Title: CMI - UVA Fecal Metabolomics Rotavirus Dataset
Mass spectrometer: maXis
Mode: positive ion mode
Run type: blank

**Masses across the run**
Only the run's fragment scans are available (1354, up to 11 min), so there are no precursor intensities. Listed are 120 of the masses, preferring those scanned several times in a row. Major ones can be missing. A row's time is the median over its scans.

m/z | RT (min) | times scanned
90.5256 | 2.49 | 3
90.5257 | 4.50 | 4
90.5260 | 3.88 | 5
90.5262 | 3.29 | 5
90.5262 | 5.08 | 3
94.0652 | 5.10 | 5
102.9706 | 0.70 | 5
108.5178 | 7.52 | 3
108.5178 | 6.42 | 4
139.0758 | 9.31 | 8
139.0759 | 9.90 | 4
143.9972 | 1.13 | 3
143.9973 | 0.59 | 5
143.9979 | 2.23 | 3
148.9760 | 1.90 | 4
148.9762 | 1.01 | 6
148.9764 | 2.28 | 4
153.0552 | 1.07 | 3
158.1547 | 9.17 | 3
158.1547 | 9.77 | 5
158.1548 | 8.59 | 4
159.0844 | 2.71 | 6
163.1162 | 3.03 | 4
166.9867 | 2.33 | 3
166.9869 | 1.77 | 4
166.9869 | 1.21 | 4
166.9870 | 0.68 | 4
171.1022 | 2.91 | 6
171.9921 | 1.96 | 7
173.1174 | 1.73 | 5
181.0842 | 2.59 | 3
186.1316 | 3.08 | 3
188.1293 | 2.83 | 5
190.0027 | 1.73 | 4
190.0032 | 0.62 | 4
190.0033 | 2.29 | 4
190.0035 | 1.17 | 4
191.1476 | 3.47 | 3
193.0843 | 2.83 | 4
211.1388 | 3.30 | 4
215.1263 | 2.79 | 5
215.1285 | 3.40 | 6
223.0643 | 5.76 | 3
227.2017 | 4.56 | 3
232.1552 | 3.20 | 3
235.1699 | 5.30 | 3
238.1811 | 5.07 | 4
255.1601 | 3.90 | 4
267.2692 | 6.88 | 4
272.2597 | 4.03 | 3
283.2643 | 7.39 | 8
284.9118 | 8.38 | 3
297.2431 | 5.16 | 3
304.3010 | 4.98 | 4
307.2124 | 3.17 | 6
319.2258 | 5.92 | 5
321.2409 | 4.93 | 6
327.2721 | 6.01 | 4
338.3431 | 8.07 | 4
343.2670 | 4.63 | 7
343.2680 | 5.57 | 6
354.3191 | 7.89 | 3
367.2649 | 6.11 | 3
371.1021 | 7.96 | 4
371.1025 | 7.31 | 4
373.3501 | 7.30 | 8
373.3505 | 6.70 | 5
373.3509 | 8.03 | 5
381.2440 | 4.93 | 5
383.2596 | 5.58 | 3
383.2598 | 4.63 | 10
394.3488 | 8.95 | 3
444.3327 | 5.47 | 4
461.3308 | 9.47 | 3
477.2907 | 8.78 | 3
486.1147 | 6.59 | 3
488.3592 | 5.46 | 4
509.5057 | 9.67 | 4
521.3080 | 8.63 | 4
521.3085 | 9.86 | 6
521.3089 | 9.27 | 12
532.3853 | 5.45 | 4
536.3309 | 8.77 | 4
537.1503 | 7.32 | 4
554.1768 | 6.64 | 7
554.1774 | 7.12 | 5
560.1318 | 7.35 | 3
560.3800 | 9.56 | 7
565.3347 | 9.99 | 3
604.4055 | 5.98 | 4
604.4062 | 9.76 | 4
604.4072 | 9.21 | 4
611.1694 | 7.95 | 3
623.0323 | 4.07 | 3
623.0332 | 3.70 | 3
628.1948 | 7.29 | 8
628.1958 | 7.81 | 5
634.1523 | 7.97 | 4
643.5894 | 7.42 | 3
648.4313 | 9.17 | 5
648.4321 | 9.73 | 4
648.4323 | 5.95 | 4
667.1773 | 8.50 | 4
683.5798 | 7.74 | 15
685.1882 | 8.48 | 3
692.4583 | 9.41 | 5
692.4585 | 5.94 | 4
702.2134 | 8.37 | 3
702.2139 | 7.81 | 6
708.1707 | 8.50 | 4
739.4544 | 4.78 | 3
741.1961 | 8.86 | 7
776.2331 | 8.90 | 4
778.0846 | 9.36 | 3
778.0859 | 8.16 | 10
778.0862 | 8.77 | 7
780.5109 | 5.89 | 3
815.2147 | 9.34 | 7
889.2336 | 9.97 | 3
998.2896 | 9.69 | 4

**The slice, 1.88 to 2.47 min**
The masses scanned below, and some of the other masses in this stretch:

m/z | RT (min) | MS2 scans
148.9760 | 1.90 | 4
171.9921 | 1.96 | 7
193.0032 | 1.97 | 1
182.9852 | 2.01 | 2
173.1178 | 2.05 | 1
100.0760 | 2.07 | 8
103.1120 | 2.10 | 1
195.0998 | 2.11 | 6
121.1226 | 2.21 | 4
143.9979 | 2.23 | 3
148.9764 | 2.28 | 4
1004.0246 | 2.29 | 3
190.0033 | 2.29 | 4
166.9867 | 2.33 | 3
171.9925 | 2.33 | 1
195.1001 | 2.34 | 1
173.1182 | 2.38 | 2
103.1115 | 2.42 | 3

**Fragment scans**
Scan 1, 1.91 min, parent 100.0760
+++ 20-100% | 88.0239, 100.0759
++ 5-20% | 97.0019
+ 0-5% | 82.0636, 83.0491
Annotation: The ion is C5H10NO+.

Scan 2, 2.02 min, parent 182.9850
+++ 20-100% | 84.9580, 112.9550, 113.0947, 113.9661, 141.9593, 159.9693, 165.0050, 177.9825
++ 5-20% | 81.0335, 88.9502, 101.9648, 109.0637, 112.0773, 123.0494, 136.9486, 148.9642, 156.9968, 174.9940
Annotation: Likely inorganic or metal-containing ion. (p = 0.65)

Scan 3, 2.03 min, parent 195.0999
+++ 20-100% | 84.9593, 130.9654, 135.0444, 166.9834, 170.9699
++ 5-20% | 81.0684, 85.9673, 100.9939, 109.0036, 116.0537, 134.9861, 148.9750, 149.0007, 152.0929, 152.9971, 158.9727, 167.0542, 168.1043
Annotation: Ion formula probably C9H16NaO3+. This ion alone may not settle the call. Some main peaks are unassigned, so the spectrum may be mixed.

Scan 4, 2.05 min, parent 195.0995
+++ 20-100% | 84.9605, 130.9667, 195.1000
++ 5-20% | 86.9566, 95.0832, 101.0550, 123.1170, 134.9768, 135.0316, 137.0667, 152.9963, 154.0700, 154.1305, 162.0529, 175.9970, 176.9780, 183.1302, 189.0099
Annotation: Ion formula probably C9H16NaO3+. This ion alone may not settle the call. Some main peaks are unassigned, so the spectrum may be mixed.

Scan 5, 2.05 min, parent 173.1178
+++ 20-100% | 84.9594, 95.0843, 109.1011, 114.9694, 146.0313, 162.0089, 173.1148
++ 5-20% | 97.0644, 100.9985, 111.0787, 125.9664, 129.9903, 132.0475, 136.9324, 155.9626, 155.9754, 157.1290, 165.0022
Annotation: Ion C9H17O3+, likely [M+H]+ of C9H16O3; structure open. Some main peaks are unassigned, so the spectrum may be mixed.

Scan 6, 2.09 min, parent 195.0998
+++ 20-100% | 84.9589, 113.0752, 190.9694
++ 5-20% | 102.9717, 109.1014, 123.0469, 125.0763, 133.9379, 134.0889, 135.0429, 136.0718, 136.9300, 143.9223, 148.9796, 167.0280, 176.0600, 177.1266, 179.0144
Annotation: Ion formula probably C9H16NaO3+. This ion alone may not settle the call. Some main peaks are unassigned, so the spectrum may be mixed.

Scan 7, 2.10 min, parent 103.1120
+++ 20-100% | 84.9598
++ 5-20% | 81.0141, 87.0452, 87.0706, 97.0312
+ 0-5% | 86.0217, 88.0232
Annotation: Ion formula probably C6H15O+. Some main peaks are unassigned, so the spectrum may be mixed.

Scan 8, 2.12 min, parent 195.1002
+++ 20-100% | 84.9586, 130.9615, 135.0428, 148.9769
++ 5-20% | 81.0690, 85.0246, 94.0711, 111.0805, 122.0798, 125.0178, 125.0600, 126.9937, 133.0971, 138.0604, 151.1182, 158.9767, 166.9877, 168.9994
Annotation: Ion formula probably C9H16NaO3+. This ion alone may not settle the call. Some main peaks are unassigned, so the spectrum may be mixed.

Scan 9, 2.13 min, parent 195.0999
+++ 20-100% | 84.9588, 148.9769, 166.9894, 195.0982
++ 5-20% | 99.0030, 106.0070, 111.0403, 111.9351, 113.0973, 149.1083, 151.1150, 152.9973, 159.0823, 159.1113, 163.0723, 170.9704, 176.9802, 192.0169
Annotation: Precursor loses CH4O to 163.0723. By mass alone: 113.0973 C7H13O+.

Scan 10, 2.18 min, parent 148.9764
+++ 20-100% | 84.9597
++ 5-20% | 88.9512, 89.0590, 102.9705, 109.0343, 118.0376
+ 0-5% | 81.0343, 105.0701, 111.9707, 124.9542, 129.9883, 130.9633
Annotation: Reads as iron adduct ion (FeC2H7NO3+). (p = 0.96)

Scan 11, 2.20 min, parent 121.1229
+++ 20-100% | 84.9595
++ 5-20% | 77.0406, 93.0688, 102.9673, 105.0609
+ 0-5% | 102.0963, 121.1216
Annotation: The ion is C6H17O2+. This ion alone may not settle the call. Some main peaks are unassigned, so the spectrum may be mixed.

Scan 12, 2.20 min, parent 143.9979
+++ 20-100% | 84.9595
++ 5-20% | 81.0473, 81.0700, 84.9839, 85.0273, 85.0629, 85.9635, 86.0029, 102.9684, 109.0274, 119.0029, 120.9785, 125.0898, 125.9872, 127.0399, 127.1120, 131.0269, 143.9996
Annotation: Precursor loses H2O to 125.9872.

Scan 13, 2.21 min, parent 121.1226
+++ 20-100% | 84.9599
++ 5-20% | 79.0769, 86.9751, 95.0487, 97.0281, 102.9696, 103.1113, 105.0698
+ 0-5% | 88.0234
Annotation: The ion is C6H17O2+. This ion alone may not settle the call. Some main peaks are unassigned, so the spectrum may be mixed.

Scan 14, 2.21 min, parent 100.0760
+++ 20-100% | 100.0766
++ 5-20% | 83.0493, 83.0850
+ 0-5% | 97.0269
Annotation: The ion is C5H10NO+.

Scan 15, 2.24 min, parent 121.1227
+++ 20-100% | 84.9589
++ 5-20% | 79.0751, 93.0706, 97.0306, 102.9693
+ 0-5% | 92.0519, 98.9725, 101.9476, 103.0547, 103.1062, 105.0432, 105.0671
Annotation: The ion is C6H17O2+. This ion alone may not settle the call. Some main peaks are unassigned, so the spectrum may be mixed.

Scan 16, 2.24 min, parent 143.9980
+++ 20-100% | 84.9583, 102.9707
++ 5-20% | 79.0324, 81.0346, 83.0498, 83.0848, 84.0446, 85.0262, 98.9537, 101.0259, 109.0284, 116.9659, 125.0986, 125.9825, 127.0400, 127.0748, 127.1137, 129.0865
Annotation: Unassigned.

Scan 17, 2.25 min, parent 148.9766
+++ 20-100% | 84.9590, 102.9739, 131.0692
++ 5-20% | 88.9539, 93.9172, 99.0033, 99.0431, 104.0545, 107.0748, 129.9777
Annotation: Reads as iron adduct ion (FeC2H7NO3+). This scan alone may not settle the call. (p = 0.94)

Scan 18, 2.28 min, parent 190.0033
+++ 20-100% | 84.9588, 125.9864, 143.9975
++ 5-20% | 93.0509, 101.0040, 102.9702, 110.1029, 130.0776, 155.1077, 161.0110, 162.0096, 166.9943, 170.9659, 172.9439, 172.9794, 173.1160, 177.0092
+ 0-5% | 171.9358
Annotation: Likely inorganic or metal-containing ion. (p = 0.80)

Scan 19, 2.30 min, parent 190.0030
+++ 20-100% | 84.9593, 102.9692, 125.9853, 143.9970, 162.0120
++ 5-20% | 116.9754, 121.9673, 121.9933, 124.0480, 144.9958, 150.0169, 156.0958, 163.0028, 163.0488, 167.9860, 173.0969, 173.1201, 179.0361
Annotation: Likely inorganic or metal-containing ion. This scan alone may not settle the call. (p = 0.78)

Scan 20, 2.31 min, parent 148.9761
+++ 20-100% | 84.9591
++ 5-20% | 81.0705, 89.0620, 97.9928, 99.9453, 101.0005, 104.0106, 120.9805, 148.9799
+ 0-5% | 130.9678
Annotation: Likely inorganic or metal-containing ion. This scan alone may not settle the call. (p = 0.68)

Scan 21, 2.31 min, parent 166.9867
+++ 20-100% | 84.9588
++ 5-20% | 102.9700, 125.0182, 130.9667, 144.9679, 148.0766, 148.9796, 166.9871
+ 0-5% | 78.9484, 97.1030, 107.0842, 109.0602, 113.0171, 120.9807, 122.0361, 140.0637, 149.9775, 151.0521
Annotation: Likely inorganic or metal-containing ion. (p = 0.80)

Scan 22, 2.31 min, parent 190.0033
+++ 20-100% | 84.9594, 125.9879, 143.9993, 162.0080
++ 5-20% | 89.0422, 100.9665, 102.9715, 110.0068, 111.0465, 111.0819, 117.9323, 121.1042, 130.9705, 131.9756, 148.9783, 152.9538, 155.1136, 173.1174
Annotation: Likely inorganic or metal-containing ion. This scan alone may not settle the call. (p = 0.78)

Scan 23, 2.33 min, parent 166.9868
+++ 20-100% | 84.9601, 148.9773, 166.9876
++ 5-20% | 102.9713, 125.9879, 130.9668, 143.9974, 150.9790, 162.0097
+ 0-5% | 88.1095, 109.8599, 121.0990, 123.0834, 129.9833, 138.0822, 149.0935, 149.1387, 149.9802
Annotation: Likely inorganic or metal-containing ion. (p = 0.80)

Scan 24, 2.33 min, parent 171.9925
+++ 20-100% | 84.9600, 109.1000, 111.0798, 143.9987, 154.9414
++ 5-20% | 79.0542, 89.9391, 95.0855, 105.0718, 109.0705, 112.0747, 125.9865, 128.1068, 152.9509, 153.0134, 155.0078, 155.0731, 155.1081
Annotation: Precursor loses CO to 143.9987, CH2O2 to 125.9865.

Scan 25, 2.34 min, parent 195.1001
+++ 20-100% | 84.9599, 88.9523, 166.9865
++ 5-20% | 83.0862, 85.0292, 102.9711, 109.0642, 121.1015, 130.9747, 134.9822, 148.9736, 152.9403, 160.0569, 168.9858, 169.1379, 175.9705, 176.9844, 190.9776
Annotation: Ion formula probably C9H16NaO3+. This ion alone may not settle the call. Some main peaks are unassigned, so the spectrum may be mixed.

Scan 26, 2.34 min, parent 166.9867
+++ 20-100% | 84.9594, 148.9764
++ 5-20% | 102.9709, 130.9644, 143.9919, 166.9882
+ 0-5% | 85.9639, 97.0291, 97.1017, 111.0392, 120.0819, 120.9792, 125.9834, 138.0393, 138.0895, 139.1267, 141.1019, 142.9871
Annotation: Likely inorganic or metal-containing ion. (p = 0.80)

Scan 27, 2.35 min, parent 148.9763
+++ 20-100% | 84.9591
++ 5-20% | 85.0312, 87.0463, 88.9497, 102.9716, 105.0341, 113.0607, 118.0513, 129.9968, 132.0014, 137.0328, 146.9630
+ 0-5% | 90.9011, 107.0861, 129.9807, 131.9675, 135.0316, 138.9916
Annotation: Likely inorganic or metal-containing ion. (p = 0.80)

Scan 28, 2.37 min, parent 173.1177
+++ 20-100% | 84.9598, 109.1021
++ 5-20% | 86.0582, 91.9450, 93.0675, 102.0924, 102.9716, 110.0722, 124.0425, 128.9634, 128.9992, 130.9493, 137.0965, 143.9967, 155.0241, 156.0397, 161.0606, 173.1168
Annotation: Ion C9H17O3+, likely [M+H]+ of C9H16O3; structure open. Some main peaks are unassigned, so the spectrum may be mixed.

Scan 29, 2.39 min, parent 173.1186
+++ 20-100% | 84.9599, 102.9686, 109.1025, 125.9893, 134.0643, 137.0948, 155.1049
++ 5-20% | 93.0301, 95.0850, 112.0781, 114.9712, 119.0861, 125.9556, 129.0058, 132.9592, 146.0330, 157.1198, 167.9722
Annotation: Ion formula probably C9H17O3+. This scan alone may not settle the call. Some main peaks are unassigned, so the spectrum may be mixed.

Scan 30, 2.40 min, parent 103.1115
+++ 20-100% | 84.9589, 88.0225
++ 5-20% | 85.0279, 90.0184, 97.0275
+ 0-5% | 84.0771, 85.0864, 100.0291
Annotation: Ion formula probably C6H15O+. Some main peaks are unassigned, so the spectrum may be mixed.

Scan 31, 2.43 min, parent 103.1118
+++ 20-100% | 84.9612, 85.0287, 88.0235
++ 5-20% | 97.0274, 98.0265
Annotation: Ion formula probably C6H15O+. Some main peaks are unassigned, so the spectrum may be mixed.

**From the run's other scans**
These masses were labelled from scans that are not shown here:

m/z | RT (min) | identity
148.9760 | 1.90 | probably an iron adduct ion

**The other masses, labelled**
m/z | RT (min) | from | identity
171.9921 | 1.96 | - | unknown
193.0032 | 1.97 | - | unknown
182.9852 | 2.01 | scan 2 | probably an inorganic or metal-containing ion
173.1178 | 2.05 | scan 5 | probably C9H16O3 [M+H]+ (the spectrum may be mixed)
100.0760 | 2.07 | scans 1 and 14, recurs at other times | probably C5H10NO+ (perhaps background, or a peak's tail)
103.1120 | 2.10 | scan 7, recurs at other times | tentatively C6H15O+ (the spectrum may be mixed) (perhaps background, or a peak's tail)
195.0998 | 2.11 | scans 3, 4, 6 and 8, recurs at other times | tentatively C9H16NaO3+ (the spectrum may be mixed) (perhaps background, or a peak's tail)
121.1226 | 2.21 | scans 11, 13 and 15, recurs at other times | probably C6H17O2+ (the spectrum may be mixed) (perhaps background, or a peak's tail)
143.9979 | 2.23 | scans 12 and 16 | unknown
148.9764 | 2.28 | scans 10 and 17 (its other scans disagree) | probably an iron adduct ion
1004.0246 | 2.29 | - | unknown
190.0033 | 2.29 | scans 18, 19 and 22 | probably an inorganic or metal-containing ion
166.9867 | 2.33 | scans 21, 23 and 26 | probably an inorganic or metal-containing ion
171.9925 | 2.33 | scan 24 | unknown
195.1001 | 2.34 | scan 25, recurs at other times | tentatively C9H16NaO3+ (the spectrum may be mixed) (perhaps background, or a peak's tail)
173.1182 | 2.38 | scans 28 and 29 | probably C9H16O3 [M+H]+ (the spectrum may be mixed)
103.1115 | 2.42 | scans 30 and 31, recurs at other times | tentatively C6H15O+ (the spectrum may be mixed) (perhaps background, or a peak's tail)